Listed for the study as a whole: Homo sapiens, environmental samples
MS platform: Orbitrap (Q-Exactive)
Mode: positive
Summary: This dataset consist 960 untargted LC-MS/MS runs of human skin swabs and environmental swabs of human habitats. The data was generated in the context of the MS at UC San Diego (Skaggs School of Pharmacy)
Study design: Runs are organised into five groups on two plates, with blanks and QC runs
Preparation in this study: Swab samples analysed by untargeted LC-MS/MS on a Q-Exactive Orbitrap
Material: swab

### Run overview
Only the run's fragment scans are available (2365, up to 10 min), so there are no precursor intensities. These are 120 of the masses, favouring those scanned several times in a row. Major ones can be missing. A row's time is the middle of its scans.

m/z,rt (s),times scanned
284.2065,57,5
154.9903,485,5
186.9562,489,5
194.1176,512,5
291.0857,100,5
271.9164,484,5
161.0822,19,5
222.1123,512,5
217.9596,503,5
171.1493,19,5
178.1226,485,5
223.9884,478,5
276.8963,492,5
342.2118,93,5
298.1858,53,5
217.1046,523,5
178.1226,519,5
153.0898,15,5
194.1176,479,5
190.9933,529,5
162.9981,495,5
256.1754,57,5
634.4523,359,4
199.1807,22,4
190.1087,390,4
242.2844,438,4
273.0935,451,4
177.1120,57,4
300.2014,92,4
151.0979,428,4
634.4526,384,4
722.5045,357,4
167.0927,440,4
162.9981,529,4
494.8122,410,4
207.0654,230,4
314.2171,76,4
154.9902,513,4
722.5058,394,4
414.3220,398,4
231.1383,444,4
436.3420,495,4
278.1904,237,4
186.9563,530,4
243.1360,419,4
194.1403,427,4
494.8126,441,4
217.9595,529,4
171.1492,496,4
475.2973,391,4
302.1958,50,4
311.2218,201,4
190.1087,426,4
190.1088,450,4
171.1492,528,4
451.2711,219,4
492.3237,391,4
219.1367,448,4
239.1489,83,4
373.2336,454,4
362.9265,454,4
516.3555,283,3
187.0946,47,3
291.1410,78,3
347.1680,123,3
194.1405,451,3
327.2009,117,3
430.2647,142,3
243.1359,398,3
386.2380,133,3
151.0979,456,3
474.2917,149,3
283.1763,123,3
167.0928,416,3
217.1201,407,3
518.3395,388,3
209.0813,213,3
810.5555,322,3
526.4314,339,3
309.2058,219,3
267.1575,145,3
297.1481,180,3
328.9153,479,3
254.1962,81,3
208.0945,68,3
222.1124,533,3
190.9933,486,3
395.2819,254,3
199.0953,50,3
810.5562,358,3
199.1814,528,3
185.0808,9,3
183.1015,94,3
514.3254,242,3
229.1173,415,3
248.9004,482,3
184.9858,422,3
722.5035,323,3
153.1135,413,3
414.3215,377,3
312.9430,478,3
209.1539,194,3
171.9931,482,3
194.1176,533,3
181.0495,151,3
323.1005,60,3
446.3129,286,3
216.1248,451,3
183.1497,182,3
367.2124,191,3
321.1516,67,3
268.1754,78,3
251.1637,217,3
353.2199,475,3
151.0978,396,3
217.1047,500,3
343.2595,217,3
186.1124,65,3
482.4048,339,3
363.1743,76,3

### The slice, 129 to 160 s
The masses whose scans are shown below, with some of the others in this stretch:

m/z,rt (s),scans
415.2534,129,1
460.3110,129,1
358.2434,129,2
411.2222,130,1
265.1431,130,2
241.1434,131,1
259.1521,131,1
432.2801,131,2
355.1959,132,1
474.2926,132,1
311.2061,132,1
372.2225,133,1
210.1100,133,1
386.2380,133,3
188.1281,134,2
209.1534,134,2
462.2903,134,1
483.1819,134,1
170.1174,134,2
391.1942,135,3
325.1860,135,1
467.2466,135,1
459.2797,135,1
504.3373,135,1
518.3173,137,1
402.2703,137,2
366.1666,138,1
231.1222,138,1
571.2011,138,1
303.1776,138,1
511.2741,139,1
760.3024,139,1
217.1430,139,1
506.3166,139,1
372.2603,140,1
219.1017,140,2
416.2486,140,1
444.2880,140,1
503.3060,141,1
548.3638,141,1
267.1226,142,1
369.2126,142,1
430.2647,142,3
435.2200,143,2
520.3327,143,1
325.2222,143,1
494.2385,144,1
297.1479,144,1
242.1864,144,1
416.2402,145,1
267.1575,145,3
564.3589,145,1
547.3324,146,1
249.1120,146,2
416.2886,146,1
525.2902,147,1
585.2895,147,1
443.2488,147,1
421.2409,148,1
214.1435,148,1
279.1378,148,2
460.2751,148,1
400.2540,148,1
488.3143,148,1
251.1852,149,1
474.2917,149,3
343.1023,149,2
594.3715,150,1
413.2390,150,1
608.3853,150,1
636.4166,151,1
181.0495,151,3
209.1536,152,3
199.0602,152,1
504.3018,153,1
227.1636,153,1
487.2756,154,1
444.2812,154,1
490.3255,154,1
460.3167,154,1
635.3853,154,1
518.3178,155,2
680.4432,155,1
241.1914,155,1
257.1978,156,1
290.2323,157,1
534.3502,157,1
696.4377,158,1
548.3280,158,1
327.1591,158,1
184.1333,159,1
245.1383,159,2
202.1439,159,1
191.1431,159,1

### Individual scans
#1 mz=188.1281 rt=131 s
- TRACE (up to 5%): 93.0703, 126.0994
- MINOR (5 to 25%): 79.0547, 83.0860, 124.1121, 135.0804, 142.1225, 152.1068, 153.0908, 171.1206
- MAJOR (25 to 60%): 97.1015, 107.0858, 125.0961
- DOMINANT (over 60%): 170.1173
Tentatively 9-amino-9-oxononanoic acid, NC(=O)CCCCCCCC(=O)O (C9H17NO3, [M+H]+). Confidence 0.53. Class: Fatty Acyls.
Peaks:
m/z 170.1173 C9H16NO2+ (loss of H2O)
m/z 153.0908 C9H13O2+ (loss of H2O + NH3)
m/z 152.1068 C9H14NO+ (loss of 2 H2O)
m/z 142.1225 C8H16NO+ (loss of CH2O2)
m/z 135.0804 C9H11O+ (loss of 2 H2O + NH3)
m/z 125.0961 C8H13O+ (loss of CH5NO2)
m/z 124.1121 C8H14N+ (loss of CH2O2 + H2O)
m/z 107.0858 C8H11+
m/z 97.1015 C7H13+ (loss of C2H5NO3)
m/z 93.0703 C7H9+
m/z 83.0860 C6H11+
m/z 79.0547 C6H7+
Possible structures for C9H17NO3 [M+H]+ (probability):
0.53 9-amino-9-oxononanoic acid, NC(=O)CCCCCCCC(=O)O
0.07 8-amino-7-oxononanoic acid, CC(N)C(=O)CCCCCC(=O)O
0.05 8-amino-2-methyl-8-oxooctanoic acid, CC(CCCCCC(N)=O)C(=O)O
0.35 none of these

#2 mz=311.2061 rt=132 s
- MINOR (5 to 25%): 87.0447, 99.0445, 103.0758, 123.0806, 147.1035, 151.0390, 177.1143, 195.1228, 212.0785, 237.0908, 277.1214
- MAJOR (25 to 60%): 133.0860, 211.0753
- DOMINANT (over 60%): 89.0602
Ion formula probably C14H31O7+. Confidence 0.66.
Peaks:
m/z 195.1228 C8H19O5+
m/z 123.0806 C8H11O+
m/z 103.0758 C5H11O2+
m/z 99.0445 C5H7O2+
m/z 89.0602 C4H9O2+
m/z 87.0447 C4H7O2+

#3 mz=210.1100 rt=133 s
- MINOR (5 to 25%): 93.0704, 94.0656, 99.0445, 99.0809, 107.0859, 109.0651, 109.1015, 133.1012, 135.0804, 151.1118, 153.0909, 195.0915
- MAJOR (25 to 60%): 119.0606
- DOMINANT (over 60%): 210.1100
Comes out with scan 1, and the two masses fit one molecule, C9H17NO3, as [M+H]+ there and [M+Na]+ here. The ion is then C9H17NNaO3+.
Peaks:
m/z 210.1100 C9H17NNaO3+ (precursor)
m/z 153.0909 C9H13O2+
m/z 135.0804 C9H11O+
m/z 109.1015 C8H13+
m/z 109.0651 C7H9O+
m/z 107.0859 C8H11+
m/z 99.0809 C6H11O+
m/z 99.0445 C5H7O2+
m/z 94.0656 C6H8N+
m/z 93.0704 C7H9+

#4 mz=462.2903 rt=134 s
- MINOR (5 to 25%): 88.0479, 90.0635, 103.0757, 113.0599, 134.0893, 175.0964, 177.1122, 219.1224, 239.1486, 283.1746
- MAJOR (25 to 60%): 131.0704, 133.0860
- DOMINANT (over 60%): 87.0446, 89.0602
[M+NH4]+ of C19H40O11; a weak lead is OCCOCCOCCOCCOCCOCCOCCOCCOCCOCO or something close to it. Confidence 0.51.
Peaks:
m/z 283.1746 C12H27O7+
m/z 239.1486 C10H23O6+
m/z 219.1224 C10H19O5+
m/z 177.1122 C8H17O4+
m/z 175.0964 C8H15O4+
m/z 131.0704 C6H11O3+
m/z 113.0599 C6H9O2+
m/z 103.0757 C5H11O2+
m/z 89.0602 C4H9O2+
m/z 87.0446 C4H7O2+

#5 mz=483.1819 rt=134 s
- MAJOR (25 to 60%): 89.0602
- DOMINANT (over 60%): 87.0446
Likely formula C21H32O11 ([M+Na]+, ion C21H32NaO11+). A better scan would help confirm this. Confidence 0.89.
Peaks:
m/z 89.0602 C4H9O2+
m/z 87.0446 C4H7O2+

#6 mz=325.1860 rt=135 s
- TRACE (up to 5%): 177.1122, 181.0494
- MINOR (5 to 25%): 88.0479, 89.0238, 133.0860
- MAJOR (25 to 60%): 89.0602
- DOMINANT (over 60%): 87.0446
Ion formula probably C14H29O8+. This spectrum alone may not be enough to confirm it. Confidence 0.55.
Peaks:
m/z 177.1122 C8H17O4+
m/z 89.0602 C4H9O2+
m/z 89.0238 C3H5O3+
m/z 87.0446 C4H7O2+
Possible structures for C14H28O8 [M+H]+ (probability):
0.10 formylmethyl hexaethylene glycol, O=CCOCCOCCOCCOCCOCCOCCO
0.90 none of these

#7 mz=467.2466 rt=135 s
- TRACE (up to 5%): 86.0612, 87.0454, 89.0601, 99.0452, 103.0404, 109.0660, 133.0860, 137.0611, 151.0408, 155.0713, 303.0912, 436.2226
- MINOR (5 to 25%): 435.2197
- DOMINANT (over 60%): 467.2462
Comes out with scan 4, and the two masses fit one molecule, C19H40O11, as [M+NH4]+ there and [M+Na]+ here. [M+Na]+ of C19H40O11; a weak lead is OCCOCCOCCOCCOCCOCCOCCOCCOCCOCO or something close to it. This ion alone may not settle the call. Confidence 0.50.
Peaks:
m/z 467.2462 C19H40NaO11+ (precursor)
m/z 435.2197 C18H36NaO10+ (loss of CH4O)
m/z 89.0601 C4H9O2+

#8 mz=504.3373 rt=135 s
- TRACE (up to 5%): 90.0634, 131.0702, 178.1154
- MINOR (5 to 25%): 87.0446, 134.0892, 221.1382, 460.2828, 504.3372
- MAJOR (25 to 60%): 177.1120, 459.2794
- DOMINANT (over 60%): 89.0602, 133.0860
Tentatively CCOCCOCCOCCOCCOCCOCCOCCOCCOCCOCCO (C22H46O11, [M+NH4]+). Confidence 0.64. Class: Organooxygen compounds.
Peaks:
m/z 504.3372 C22H50NO11+ (precursor)
m/z 459.2794 C20H43O11+ (loss of C2H7N)
m/z 221.1382 C10H21O5+
m/z 177.1120 C8H17O4+
m/z 89.0602 C4H9O2+
m/z 87.0446 C4H7O2+
Possible structures for C22H46O11 [M+NH4]+ (probability):
0.64 CCOCCOCCOCCOCCOCCOCCOCCOCCOCCOCCO
0.03 OCCOCCOCCOCCOCCCCOCCOCCOCCOCCOCCO
0.33 none of these

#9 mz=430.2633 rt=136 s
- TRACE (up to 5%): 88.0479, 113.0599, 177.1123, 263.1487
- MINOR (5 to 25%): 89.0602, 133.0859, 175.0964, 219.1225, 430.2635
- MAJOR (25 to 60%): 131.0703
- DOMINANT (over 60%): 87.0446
Ion formula probably C18H40NO10+. Confidence 0.71.
Peaks:
m/z 430.2635 C18H40NO10+ (precursor)
m/z 219.1225 C10H19O5+
m/z 177.1123 C8H17O4+
m/z 175.0964 C8H15O4+
m/z 131.0703 C6H11O3+
m/z 113.0599 C6H9O2+
m/z 89.0602 C4H9O2+
m/z 87.0446 C4H7O2+

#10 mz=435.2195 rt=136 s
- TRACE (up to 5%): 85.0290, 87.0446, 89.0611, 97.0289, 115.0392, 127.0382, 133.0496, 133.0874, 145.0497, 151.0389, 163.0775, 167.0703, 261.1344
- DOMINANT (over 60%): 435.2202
Ion formula probably C18H36NaO10+. This ion alone may not settle the call. Confidence 0.68.
Peaks:
m/z 435.2202 C18H36NaO10+ (precursor)
m/z 261.1344 C12H21O6+
m/z 167.0703 C9H11O3+
m/z 151.0389 C8H7O3+
m/z 145.0497 C6H9O4+
m/z 133.0496 C5H9O4+
m/z 115.0392 C5H7O3+
m/z 97.0289 C5H5O2+
m/z 87.0446 C4H7O2+
m/z 85.0290 C4H5O2+

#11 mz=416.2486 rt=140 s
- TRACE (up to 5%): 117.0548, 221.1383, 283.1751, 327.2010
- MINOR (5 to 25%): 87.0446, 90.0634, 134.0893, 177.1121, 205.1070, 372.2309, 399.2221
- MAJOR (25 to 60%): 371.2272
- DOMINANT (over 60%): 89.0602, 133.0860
Likely formula C17H34O10 ([M+NH4]+, ion C17H38NO10+). Confidence 0.92.
Peaks:
m/z 399.2221 C17H35O10+ (loss of NH3)
m/z 371.2272 C16H35O9+ (loss of CH3NO)
m/z 205.1070 C9H17O5+
m/z 177.1121 C8H17O4+
m/z 117.0548 C5H9O3+
m/z 89.0602 C4H9O2+
m/z 87.0446 C4H7O2+
Possible structures for C17H34O10 [M+NH4]+ (probability):
0.20 O=COCCOCCOCCOCCOCCOCCOCCOCCO (in silico)
0.80 none of these

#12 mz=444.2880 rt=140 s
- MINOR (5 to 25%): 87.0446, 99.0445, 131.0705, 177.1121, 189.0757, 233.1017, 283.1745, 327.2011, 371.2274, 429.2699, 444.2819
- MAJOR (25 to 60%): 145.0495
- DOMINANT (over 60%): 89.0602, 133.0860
Fragments with one fitting formula: 131.0705 C6H11O3+, 99.0445 C5H7O2+, 89.0602 C4H9O2+, 87.0446 C4H7O2+. Possible markers: 89.0602 (polyethylene glycol unit).

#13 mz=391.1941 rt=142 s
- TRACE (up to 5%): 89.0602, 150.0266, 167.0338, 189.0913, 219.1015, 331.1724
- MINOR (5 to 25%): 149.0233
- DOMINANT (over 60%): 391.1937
Likely formula C16H32O9 ([M+Na]+, ion C16H32NaO9+). This ion alone may not settle the call. Confidence 0.93.
Peaks:
m/z 391.1937 C16H32NaO9+ (precursor)
m/z 331.1724 C14H28NaO7+ (loss of C2H4O2)
m/z 219.1015 C13H15O3+
m/z 167.0338 C8H7O4+
m/z 149.0233 C8H5O3+

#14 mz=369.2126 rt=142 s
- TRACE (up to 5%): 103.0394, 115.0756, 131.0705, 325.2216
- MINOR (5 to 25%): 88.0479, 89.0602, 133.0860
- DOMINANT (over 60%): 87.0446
Likely formula C16H32O9 ([M+H]+, ion C16H33O9+). Confidence 0.98.
Peaks:
m/z 103.0394 C4H7O3+
m/z 89.0602 C4H9O2+
m/z 87.0446 C4H7O2+
Possible structures for C16H32O9 [M+H]+ (probability):
0.13 CC(=O)OCCOCCOCCOCCOCCOCCOCCO (in silico)
0.03 OCCOCCOCCOC=COCCOCCOCCOCCO (in silico)
0.84 none of these

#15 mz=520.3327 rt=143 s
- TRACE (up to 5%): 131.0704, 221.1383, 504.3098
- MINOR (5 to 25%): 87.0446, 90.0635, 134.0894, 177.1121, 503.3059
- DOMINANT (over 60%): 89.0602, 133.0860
[M+NH4]+, C22H46O12, C(COCCOCCOCCOCCOCCOCCOCCOCCO)OCCOCCO, undecaethylene glycol [level 2]. Belongs to Organic oxygen compounds > Organooxygen compounds.
Peaks:
m/z 503.3059 C22H47O12+ (loss of NH3)
m/z 221.1383 C10H21O5+
m/z 177.1121 C8H17O4+
m/z 131.0704 C6H11O3+
m/z 89.0602 C4H9O2+
m/z 87.0446 C4H7O2+

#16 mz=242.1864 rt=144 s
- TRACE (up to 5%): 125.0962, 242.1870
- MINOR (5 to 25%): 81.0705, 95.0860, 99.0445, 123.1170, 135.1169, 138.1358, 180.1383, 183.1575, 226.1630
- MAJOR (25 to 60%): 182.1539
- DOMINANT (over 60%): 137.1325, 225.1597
Likely formula C12H20N2O2 ([M+NH4]+, ion C12H24N3O2+). Confidence 0.88.
Peaks:
m/z 242.1870 C12H24N3O2+ (precursor)
m/z 225.1597 C12H21N2O2+ (loss of NH3)
m/z 182.1539 C11H20NO+ (loss of CH4N2O)
m/z 180.1383 C11H18NO+ (loss of CH6N2O)
m/z 137.1325 C10H17+
m/z 135.1169 C10H15+
m/z 125.0962 C8H13O+
m/z 123.1170 C9H15+
m/z 99.0445 C5H7O2+
m/z 95.0860 C7H11+
m/z 81.0705 C6H9+
Possible structures (probability):
0.46 N-[(5-isocyanato-1,3,3-trimethylcyclohexyl)methyl]formamide, CC1(C)CC(N=C=O)CC(C)(CNC=O)C1 as [M+NH4]+
0.05 CC1(C)CC(NC=O)CC(C)(CNC(N)=O)C1 as [M+H]+
0.49 none of these

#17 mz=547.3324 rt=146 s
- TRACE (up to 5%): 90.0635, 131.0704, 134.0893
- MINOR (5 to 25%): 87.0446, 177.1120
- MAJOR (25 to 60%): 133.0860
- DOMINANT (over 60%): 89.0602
[M+H]+ of C24H50O13, probably dodecaethylene glycol, OCCOCCOCCOCCOCCOCCOCCOCCOCCOCCOCCOCCO. Confidence 0.84.
Peaks:
m/z 177.1120 C8H17O4+
m/z 89.0602 C4H9O2+
m/z 87.0446 C4H7O2+
Possible structures for C24H50O13 [M+H]+ (probability):
0.84 dodecaethylene glycol, OCCOCCOCCOCCOCCOCCOCCOCCOCCOCCOCCOCCO
0.16 none of these

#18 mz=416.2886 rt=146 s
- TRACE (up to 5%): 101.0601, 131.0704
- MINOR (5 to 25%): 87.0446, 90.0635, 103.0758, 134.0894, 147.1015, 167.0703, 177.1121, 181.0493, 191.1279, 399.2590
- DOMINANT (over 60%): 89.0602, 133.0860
Fragments with one fitting formula: 103.0758 C5H11O2+, 89.0602 C4H9O2+, 87.0446 C4H7O2+. Possible markers: 89.0602 (polyethylene glycol unit).

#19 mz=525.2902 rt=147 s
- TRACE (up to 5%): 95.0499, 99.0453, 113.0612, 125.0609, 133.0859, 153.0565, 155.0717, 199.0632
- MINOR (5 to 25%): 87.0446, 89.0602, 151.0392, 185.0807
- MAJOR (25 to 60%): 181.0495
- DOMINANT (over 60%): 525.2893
Elutes with scan 15, and together they fit one molecule, C22H46O12, as [M+NH4]+ there and [M+Na]+ here. The ion is then C22H46NaO12+.
Peaks:
m/z 525.2893 C22H46NaO12+ (precursor)
m/z 185.0807 C9H13O4+
m/z 181.0495 C9H9O4+
m/z 151.0392 C8H7O3+
m/z 125.0609 C7H9O2+
m/z 89.0602 C4H9O2+
m/z 87.0446 C4H7O2+

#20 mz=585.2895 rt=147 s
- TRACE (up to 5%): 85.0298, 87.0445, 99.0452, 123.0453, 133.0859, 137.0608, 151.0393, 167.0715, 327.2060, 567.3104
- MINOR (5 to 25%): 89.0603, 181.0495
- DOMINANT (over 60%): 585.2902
Comes out with scan 17, and the two masses fit one molecule, C24H50O13, as [M+H]+ there and [M+K]+ here. [M+K]+ of C24H50O13; a weak lead is dodecaethylene glycol, OCCOCCOCCOCCOCCOCCOCCOCCOCCOCCOCCOCCO or something close to it. A better scan would help confirm this. Confidence 0.66.
Peaks:
m/z 585.2902 C24H50KO13+ (precursor)
m/z 181.0495 C9H9O4+
m/z 167.0715 C9H11O3+
m/z 151.0393 C8H7O3+
m/z 137.0608 C8H9O2+
m/z 89.0603 C4H9O2+
m/z 87.0445 C4H7O2+
Possible structures for C24H50O13 [M+K]+ (probability):
0.34 dodecaethylene glycol, OCCOCCOCCOCCOCCOCCOCCOCCOCCOCCOCCOCCO
0.66 none of these

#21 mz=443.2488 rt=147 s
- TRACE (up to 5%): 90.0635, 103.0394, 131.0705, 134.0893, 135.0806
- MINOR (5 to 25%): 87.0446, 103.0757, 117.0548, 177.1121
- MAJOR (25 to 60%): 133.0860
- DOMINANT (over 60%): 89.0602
Likely formula C19H38O11 ([M+H]+, ion C19H39O11+). Confidence 0.96.
Peaks:
m/z 177.1121 C8H17O4+
m/z 135.0806 C9H11O+
m/z 117.0548 C5H9O3+
m/z 103.0757 C5H11O2+
m/z 103.0394 C4H7O3+
m/z 89.0602 C4H9O2+
m/z 87.0446 C4H7O2+
Possible structures for C19H38O11 [M+H]+ (probability):
0.17 O=C(O)CCOCCOCCOCCOCCOCCOCCOCCOCCO
0.14 O=COCCOCCOCCOCCOCCOCCOCCOCCOCCO (in silico)
0.03 COC(=O)COCCOCCOCCOCCOCCOCCOCCOCCO
0.66 none of these

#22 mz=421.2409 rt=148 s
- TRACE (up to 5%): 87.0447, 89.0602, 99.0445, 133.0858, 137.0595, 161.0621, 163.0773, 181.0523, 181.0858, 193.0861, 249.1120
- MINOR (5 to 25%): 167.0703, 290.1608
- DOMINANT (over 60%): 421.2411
Likely formula C18H38O9 ([M+Na]+, ion C18H38NaO9+). Confidence 0.73. Class: Organooxygen compounds. This ion alone may not settle the call.
Peaks:
m/z 421.2411 C18H38NaO9+ (precursor)
m/z 193.0861 C11H13O3+
m/z 181.0858 C10H13O3+
m/z 167.0703 C9H11O3+
m/z 137.0595 C8H9O2+
m/z 99.0445 C5H7O2+
m/z 89.0602 C4H9O2+
m/z 87.0447 C4H7O2+

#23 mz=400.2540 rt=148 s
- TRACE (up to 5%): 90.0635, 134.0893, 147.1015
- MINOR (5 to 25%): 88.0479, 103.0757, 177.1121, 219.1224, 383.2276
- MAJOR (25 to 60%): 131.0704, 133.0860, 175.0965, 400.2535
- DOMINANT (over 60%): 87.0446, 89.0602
Likely formula C17H34O9 ([M+NH4]+, ion C17H38NO9+). Confidence 0.98.
Peaks:
m/z 400.2535 C17H38NO9+ (precursor)
m/z 383.2276 C17H35O9+ (loss of NH3)
m/z 219.1224 C10H19O5+
m/z 177.1121 C8H17O4+
m/z 175.0965 C8H15O4+
m/z 131.0704 C6H11O3+
m/z 103.0757 C5H11O2+
m/z 89.0602 C4H9O2+
m/z 87.0446 C4H7O2+

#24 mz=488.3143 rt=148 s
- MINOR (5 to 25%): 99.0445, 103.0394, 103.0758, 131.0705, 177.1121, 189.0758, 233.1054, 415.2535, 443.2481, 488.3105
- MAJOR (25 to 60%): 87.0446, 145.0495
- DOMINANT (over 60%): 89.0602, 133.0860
Ranked ion formulas (unconfirmed): C25H47NO6P+, score 0.25. Fragments with one fitting formula: 131.0705 C6H11O3+, 103.0758 C5H11O2+, 103.0394 C4H7O3+, 99.0445 C5H7O2+, 89.0602 C4H9O2+, 87.0446 C4H7O2+. Possible markers: 89.0602 (polyethylene glycol unit).

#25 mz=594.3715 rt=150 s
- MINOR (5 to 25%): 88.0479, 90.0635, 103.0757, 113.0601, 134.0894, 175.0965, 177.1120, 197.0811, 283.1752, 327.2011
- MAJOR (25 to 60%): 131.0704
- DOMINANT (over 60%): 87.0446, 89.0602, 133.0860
Likely formula C25H52O14 ([M+NH4]+, ion C25H56NO14+). Confidence 0.81.
Peaks:
m/z 327.2011 C14H31O8+
m/z 283.1752 C12H27O7+
m/z 197.0811 C10H13O4+
m/z 177.1120 C8H17O4+
m/z 175.0965 C8H15O4+
m/z 131.0704 C6H11O3+
m/z 113.0601 C6H9O2+
m/z 103.0757 C5H11O2+
m/z 89.0602 C4H9O2+
m/z 87.0446 C4H7O2+

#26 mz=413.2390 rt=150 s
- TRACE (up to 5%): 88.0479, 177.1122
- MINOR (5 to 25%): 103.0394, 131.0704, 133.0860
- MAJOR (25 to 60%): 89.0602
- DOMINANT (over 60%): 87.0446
Likely formula C18H36O10 ([M+H]+, ion C18H37O10+). Confidence 0.95.
Peaks:
m/z 177.1122 C8H17O4+
m/z 131.0704 C6H11O3+
m/z 103.0394 C4H7O3+
m/z 89.0602 C4H9O2+
m/z 87.0446 C4H7O2+
Possible structures for C18H36O10 [M+H]+ (probability):
0.15 CC(=O)OCCOCCOCCOCCOCCOCCOCCOCCO (in silico)
0.08 OCCOCCOCCOC=COCCOCCOCCOCCOCCO
0.07 COC(=O)CCOCCOCCOCCOCCOCCOCCOCCO
0.70 none of these

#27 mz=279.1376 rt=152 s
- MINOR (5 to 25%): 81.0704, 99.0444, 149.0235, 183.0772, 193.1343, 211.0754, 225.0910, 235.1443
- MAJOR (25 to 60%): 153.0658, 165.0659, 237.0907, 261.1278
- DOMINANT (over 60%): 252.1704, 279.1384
Composition C19H19O2+; not identified further. A better scan would help confirm this.

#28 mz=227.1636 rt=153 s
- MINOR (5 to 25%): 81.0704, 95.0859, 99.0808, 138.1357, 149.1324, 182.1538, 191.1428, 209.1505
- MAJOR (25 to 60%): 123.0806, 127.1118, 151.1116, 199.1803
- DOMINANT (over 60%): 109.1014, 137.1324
Likely formula C13H22O3 ([M+H]+, ion C13H23O3+). Confidence 0.87.
Peaks:
m/z 191.1428 C13H19O+ (loss of 2 H2O)
m/z 151.1116 C10H15O+ (loss of C3H8O2)
m/z 149.1324 C11H17+ (loss of C2H6O3)
m/z 137.1324 C10H17+ (loss of C3H6O3)
m/z 127.1118 C8H15O+
m/z 123.0806 C8H11O+
m/z 109.1014 C8H13+
m/z 99.0808 C6H11O+
m/z 95.0859 C7H11+
m/z 81.0704 C6H9+
Possible structures for C13H22O3 [M+H]+ (probability):
0.19 6,6-dimethyl-2,5,10-undecanetrione, CC(=O)CCCC(C)(C)C(=O)CCC(C)=O
0.81 none of these

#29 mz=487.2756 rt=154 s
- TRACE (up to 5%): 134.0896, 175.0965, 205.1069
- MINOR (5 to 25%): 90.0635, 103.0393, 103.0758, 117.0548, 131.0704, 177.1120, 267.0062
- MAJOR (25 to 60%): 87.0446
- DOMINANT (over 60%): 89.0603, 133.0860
Level 3: related to the [M+H]+ ion of undecaethylene glycol, OCCOCCOCCOCCOCCOCCOCCOCCOCCOCCOCCO, with -CH4 (-16.0313 Da). 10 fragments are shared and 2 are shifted. Likely C21H42O12, observed as [M+H]+. The scaffold is a hypothesis.
Peaks:
m/z 205.1069 C9H17O5+
m/z 177.1120 C8H17O4+
m/z 175.0965 C8H15O4+
m/z 131.0704 C6H11O3+
m/z 117.0548 C5H9O3+
m/z 89.0603 C4H9O2+
m/z 87.0446 C4H7O2+

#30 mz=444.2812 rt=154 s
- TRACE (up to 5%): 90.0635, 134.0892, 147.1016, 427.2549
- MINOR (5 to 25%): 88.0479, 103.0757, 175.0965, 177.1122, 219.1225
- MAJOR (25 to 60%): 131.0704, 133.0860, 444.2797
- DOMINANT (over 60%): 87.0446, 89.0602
Likely formula C19H38O10 ([M+NH4]+, ion C19H42NO10+). Confidence 0.91.
Peaks:
m/z 444.2797 C19H42NO10+ (precursor)
m/z 219.1225 C10H19O5+
m/z 177.1122 C8H17O4+
m/z 175.0965 C8H15O4+
m/z 131.0704 C6H11O3+
m/z 103.0757 C5H11O2+
m/z 89.0602 C4H9O2+
m/z 87.0446 C4H7O2+
Possible structures for C19H38O10 [M+NH4]+ (probability):
0.14 COCCOCCOCCOCCOCCOCCOCCOCCC(=O)OC
0.05 OCCOCCOCCOCCOCCOCCOCCOCCOCC1CO1
0.81 none of these

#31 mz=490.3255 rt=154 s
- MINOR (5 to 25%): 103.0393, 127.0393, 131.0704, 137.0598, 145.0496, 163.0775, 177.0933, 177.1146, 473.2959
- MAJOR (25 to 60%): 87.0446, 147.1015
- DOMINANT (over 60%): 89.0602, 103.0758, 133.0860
Fragments with one fitting formula: 147.1015 C7H15O3+, 131.0704 C6H11O3+, 127.0393 C6H7O3+, 103.0758 C5H11O2+, 103.0393 C4H7O3+, 89.0602 C4H9O2+, 87.0446 C4H7O2+. Possible markers: 89.0602 (polyethylene glycol unit).

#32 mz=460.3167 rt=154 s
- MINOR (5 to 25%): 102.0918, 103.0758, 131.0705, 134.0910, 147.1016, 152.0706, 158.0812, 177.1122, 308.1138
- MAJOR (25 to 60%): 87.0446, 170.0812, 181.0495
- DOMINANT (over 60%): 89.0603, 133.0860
Fragments with one fitting formula: 158.0812 C7H12NO3+, 147.1016 C7H15O3+, 131.0705 C6H11O3+, 103.0758 C5H11O2+, 102.0918 C5H12NO+, 89.0603 C4H9O2+, 87.0446 C4H7O2+. Possible markers: 89.0603 (polyethylene glycol unit).

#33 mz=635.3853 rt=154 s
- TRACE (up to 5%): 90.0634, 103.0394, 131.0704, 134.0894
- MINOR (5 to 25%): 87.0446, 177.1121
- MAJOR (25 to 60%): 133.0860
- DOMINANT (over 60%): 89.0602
[M+H]+ of C28H58O15, probably HO-PEG14-OH, OCCOCCOCCOCCOCCOCCOCCOCCOCCOCCOCCOCCOCCOCCO. Confidence 0.83. Class: Organooxygen compounds.
Peaks:
m/z 177.1121 C8H17O4+
m/z 131.0704 C6H11O3+
m/z 103.0394 C4H7O3+
m/z 89.0602 C4H9O2+
m/z 87.0446 C4H7O2+
Possible structures for C28H58O15 [M+H]+ (probability):
0.83 HO-PEG14-OH, OCCOCCOCCOCCOCCOCCOCCOCCOCCOCCOCCOCCOCCOCCO
0.17 none of these

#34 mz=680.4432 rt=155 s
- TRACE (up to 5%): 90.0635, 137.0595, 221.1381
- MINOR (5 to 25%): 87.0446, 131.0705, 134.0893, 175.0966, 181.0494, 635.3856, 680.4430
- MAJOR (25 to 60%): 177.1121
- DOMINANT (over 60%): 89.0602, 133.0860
Likely formula C30H62O15 ([M+NH4]+, ion C30H66NO15+). Confidence 0.86. Class: Organooxygen compounds.
Peaks:
m/z 680.4430 C30H66NO15+ (precursor)
m/z 635.3856 C28H59O15+ (loss of C2H7N)
m/z 221.1381 C10H21O5+
m/z 181.0494 C9H9O4+
m/z 177.1121 C8H17O4+
m/z 175.0966 C8H15O4+
m/z 131.0705 C6H11O3+
m/z 89.0602 C4H9O2+
m/z 87.0446 C4H7O2+
Possible structures for C30H62O15 [M+NH4]+ (probability):
0.43 CCOCCOCCOCCOCCOCCOCCOCCOCCOCCOCCOCCOCCOCCOCCO
0.17 OCCOCCOCCOCCOCCOCCOCCCCOCCOCCOCCOCCOCCOCCOCCO
0.40 none of these

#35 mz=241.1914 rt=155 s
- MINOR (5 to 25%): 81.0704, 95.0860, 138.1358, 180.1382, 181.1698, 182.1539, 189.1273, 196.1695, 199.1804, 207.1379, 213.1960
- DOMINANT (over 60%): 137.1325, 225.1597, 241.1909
Ion formula probably C13H25N2O2+. Confidence 0.79.
Peaks:
m/z 241.1909 C13H25N2O2+ (precursor)
m/z 225.1597 C12H21N2O2+ (loss of CH4)
m/z 213.1960 C12H25N2O+ (loss of CO)
m/z 199.1804 C11H23N2O+ (loss of C2H2O)
m/z 196.1695 C12H22NO+ (loss of CH3NO)
m/z 182.1539 C11H20NO+ (loss of C2H5NO)
m/z 181.1698 C11H21N2+ (loss of C2H4O2)
m/z 180.1382 C11H18NO+ (loss of C2H7NO)
m/z 137.1325 C10H17+
m/z 95.0860 C7H11+
m/z 81.0704 C6H9+

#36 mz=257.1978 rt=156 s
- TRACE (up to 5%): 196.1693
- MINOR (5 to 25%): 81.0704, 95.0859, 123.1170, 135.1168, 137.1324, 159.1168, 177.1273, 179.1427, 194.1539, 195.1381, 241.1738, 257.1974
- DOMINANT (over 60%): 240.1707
Tentatively [3-[(carbamoylamino)methyl]-3,5,5-trimethylcyclohexyl]urea, CC1(C)CC(NC(N)=O)CC(C)(CNC(N)=O)C1 (C12H24N4O2, [M+H]+). Confidence 0.63.
Peaks:
m/z 257.1974 C12H25N4O2+ (precursor)
m/z 240.1707 C12H22N3O2+ (loss of NH3)
m/z 137.1324 C10H17+
m/z 135.1168 C10H15+
m/z 123.1170 C9H15+
m/z 95.0859 C7H11+
m/z 81.0704 C6H9+
Possible structures for C12H24N4O2 [M+H]+ (probability):
0.63 [3-[(carbamoylamino)methyl]-3,5,5-trimethylcyclohexyl]urea, CC1(C)CC(NC(N)=O)CC(C)(CNC(N)=O)C1
0.37 none of these

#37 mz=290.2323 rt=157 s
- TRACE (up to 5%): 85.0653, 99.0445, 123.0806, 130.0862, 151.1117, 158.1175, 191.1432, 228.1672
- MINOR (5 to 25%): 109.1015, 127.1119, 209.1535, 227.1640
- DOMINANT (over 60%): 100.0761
Ion formula probably C15H32NO4+. Confidence 0.85.
Peaks:
m/z 227.1640 C13H23O3+
m/z 209.1535 C13H21O2+
m/z 127.1119 C8H15O+
m/z 109.1015 C8H13+
m/z 85.0653 C5H9O+

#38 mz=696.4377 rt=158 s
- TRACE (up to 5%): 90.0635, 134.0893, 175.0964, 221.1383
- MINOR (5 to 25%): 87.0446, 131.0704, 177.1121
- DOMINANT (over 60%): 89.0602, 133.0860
[M+NH4]+ of C30H62O16, probably HO-PEG15-OH, OCCOCCOCCOCCOCCOCCOCCOCCOCCOCCOCCOCCOCCOCCOCCO. Confidence 0.89.
Peaks:
m/z 177.1121 C8H17O4+
m/z 131.0704 C6H11O3+
m/z 89.0602 C4H9O2+
m/z 87.0446 C4H7O2+
Possible structures for C30H62O16 [M+NH4]+ (probability):
0.89 HO-PEG15-OH, OCCOCCOCCOCCOCCOCCOCCOCCOCCOCCOCCOCCOCCOCCOCCO
0.11 none of these

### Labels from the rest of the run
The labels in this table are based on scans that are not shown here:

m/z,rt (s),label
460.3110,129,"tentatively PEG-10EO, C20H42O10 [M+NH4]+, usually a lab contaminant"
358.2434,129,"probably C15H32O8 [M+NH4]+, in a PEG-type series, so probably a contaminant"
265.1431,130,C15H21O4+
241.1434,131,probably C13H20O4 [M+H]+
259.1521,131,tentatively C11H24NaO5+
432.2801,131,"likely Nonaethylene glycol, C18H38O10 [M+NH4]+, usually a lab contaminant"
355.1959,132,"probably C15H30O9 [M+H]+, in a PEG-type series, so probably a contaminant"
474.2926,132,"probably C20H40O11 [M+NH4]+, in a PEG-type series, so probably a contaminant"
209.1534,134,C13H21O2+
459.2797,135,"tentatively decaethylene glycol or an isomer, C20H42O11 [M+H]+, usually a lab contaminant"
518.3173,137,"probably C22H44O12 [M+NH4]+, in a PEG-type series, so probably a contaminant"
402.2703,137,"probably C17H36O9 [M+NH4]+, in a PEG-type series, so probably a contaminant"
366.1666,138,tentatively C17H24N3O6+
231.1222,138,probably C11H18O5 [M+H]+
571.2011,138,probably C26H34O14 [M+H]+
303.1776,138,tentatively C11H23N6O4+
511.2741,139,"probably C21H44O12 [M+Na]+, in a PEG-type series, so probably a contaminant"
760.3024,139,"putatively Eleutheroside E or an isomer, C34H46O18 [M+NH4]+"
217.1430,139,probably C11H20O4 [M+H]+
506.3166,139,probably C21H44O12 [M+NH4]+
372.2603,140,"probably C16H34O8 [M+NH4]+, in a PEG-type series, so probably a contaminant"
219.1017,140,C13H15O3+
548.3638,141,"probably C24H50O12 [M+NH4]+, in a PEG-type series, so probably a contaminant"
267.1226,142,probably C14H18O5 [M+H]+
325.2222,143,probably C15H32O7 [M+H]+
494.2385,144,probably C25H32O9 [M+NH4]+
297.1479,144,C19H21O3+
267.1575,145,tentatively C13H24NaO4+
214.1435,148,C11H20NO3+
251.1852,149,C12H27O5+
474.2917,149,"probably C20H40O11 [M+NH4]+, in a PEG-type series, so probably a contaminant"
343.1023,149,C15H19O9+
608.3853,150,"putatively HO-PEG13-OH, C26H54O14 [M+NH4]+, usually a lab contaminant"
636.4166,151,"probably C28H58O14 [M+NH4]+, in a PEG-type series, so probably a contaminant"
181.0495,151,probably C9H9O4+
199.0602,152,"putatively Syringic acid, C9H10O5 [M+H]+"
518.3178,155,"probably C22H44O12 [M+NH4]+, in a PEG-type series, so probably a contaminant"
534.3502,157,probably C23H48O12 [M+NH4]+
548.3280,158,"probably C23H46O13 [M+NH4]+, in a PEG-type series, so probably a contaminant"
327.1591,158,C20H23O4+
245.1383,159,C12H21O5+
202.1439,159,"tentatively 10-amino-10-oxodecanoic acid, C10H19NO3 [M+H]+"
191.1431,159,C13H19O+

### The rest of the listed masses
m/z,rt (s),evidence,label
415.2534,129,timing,"probably [M+H]+ of the molecule that gives 432.2801 (likely Nonaethylene glycol), usually a lab contaminant"
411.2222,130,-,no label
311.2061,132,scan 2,tentatively C14H31O7+
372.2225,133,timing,"probably [M+NH4]+ of the molecule that gives 355.1959 (C15H30O9), in a PEG-type series, so probably a contaminant"
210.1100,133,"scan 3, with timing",probably [M+Na]+ of the molecule that gives 188.1281 (tentatively 9-amino-9-oxononanoic acid)
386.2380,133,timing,probably [M+NH4]+ of the molecule that gives 391.1942 (C16H32O9)
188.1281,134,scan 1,"tentatively 9-amino-9-oxononanoic acid, C9H17NO3 [M+H]+"
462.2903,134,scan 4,"tentatively OCCOCCOCCOCCOCCOCCOCCOCCOCCOCO or an isomer, C19H40O11 [M+NH4]+, usually a lab contaminant"
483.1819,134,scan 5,probably C21H32O11 [M+Na]+
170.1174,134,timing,probably [M+H-H2O]+ of the molecule that gives 188.1281 (tentatively 9-amino-9-oxononanoic acid)
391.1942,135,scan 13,probably C16H32O9 [M+Na]+
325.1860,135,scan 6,tentatively C14H29O8+
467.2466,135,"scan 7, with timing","probably [M+Na]+ of the molecule that gives 462.2903 (tentatively OCCOCCOCCOCCOCCOCCOCCOCCOCCOCO or an isomer), usually a lab contaminant"
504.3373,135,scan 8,"tentatively CCOCCOCCOCCOCCOCCOCCOCCOCCOCCOCCO, C22H46O11 [M+NH4]+, usually a lab contaminant"
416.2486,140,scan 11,"probably C17H34O10 [M+NH4]+, in a PEG-type series, so probably a contaminant"
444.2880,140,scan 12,no label
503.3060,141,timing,"probably [M+H]+ of the molecule that gives 520.3327 (putatively undecaethylene glycol), usually a lab contaminant"
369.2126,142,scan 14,probably C16H32O9 [M+H]+
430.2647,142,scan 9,"tentatively C18H40NO10+, in a PEG-type series, so probably a contaminant"
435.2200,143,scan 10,tentatively C18H36NaO10+
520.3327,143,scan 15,"putatively undecaethylene glycol, C22H46O12 [M+NH4]+, usually a lab contaminant"
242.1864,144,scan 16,probably C12H20N2O2 [M+NH4]+
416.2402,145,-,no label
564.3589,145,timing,"probably [M+NH4]+ of the molecule that gives 547.3324 (likely dodecaethylene glycol), usually a lab contaminant"
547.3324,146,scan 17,"likely dodecaethylene glycol, C24H50O13 [M+H]+, usually a lab contaminant"
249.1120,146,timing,probably [M+H-H2O]+ of the molecule that gives 267.1226 (C14H18O5)
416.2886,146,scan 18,no label
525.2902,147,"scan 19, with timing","probably [M+Na]+ of the molecule that gives 520.3327 (putatively undecaethylene glycol), usually a lab contaminant"
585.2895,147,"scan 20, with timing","probably [M+K]+ of the molecule that gives 547.3324 (likely dodecaethylene glycol), usually a lab contaminant"
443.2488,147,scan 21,"probably C19H38O11 [M+H]+, in a PEG-type series, so probably a contaminant"
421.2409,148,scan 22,probably C18H38O9 [M+Na]+
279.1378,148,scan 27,probably C19H19O2+
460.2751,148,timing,"probably [M+NH4]+ of the molecule that gives 443.2488 (C19H38O11), in a PEG-type series, so probably a contaminant"
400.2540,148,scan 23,"probably C17H34O9 [M+NH4]+, in a PEG-type series, so probably a contaminant"
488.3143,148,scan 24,no label
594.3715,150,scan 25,probably C25H52O14 [M+NH4]+
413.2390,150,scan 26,probably C18H36O10 [M+H]+
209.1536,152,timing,probably [M+H-H2O]+ of the molecule that gives 227.1636 (C13H22O3)
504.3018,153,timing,"probably [M+NH4]+ of the molecule that gives 487.2756 (C21H42O12), in a PEG-type series, so probably a contaminant"
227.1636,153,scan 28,probably C13H22O3 [M+H]+
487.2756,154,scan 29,"probably C21H42O12 [M+H]+, in a PEG-type series, so probably a contaminant"
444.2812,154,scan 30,"probably C19H38O10 [M+NH4]+, in a PEG-type series, so probably a contaminant"
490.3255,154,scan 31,no label
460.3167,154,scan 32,no label
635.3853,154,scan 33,"likely HO-PEG14-OH, C28H58O15 [M+H]+, usually a lab contaminant"
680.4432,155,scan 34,"probably C30H62O15 [M+NH4]+, in a PEG-type series, so probably a contaminant"
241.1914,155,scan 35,tentatively C13H25N2O2+
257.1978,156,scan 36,"tentatively [3-[(carbamoylamino)methyl]-3,5,5-trimethylcyclohexyl]urea, C12H24N4O2 [M+H]+"
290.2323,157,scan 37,tentatively C15H32NO4+
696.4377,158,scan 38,"likely HO-PEG15-OH, C30H62O16 [M+NH4]+, usually a lab contaminant"
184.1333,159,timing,probably [M+H-H2O]+ of the molecule that gives 202.1439 (tentatively 10-amino-10-oxodecanoic acid)

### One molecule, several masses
- At 131 s, 2 masses probably come from one molecule, likely Nonaethylene glycol (C18H38O10), usually a lab contaminant: 432.2801 [M+NH4]+ and 415.2534 [M+H]+.
- At 132 s, 2 masses probably come from one molecule, C15H30O9, in a PEG-type series, so probably a contaminant: 355.1959 [M+H]+ and 372.2225 [M+NH4]+.
- At 134 s, 3 masses probably come from one molecule, tentatively 9-amino-9-oxononanoic acid (C9H17NO3): 188.1281 [M+H]+, 210.1100 [M+Na]+ and 170.1174 [M+H-H2O]+.
- At 134 s, 2 masses probably come from one molecule, tentatively OCCOCCOCCOCCOCCOCCOCCOCCOCCOCO or an isomer (C19H40O11), usually a lab contaminant: 462.2903 [M+NH4]+ and 467.2466 [M+Na]+.
- At 135 s, 2 masses probably come from one molecule, C16H32O9: 391.1942 [M+Na]+ and 386.2380 [M+NH4]+.
- At 142 s, 2 masses probably come from one molecule, C14H18O5: 267.1226 [M+H]+ and 249.1120 [M+H-H2O]+.
- At 143 s, 3 masses probably come from one molecule, putatively undecaethylene glycol (C22H46O12), usually a lab contaminant: 520.3327 [M+NH4]+, 503.3060 [M+H]+ and 525.2902 [M+Na]+.
- At 146 s, 3 masses probably come from one molecule, likely dodecaethylene glycol (C24H50O13), usually a lab contaminant: 547.3324 [M+H]+, 564.3589 [M+NH4]+ and 585.2895 [M+K]+.
- At 147 s, 2 masses probably come from one molecule, C19H38O11, in a PEG-type series, so probably a contaminant: 443.2488 [M+H]+ and 460.2751 [M+NH4]+.
- At 153 s, 2 masses probably come from one molecule, C13H22O3: 227.1636 [M+H]+ and 209.1536 [M+H-H2O]+.
- At 154 s, 2 masses probably come from one molecule, C21H42O12, in a PEG-type series, so probably a contaminant: 487.2756 [M+H]+ and 504.3018 [M+NH4]+.
- At 159 s, 2 masses probably come from one molecule, tentatively 10-amino-10-oxodecanoic acid (C10H19NO3): 202.1439 [M+H]+ and 184.1333 [M+H-H2O]+.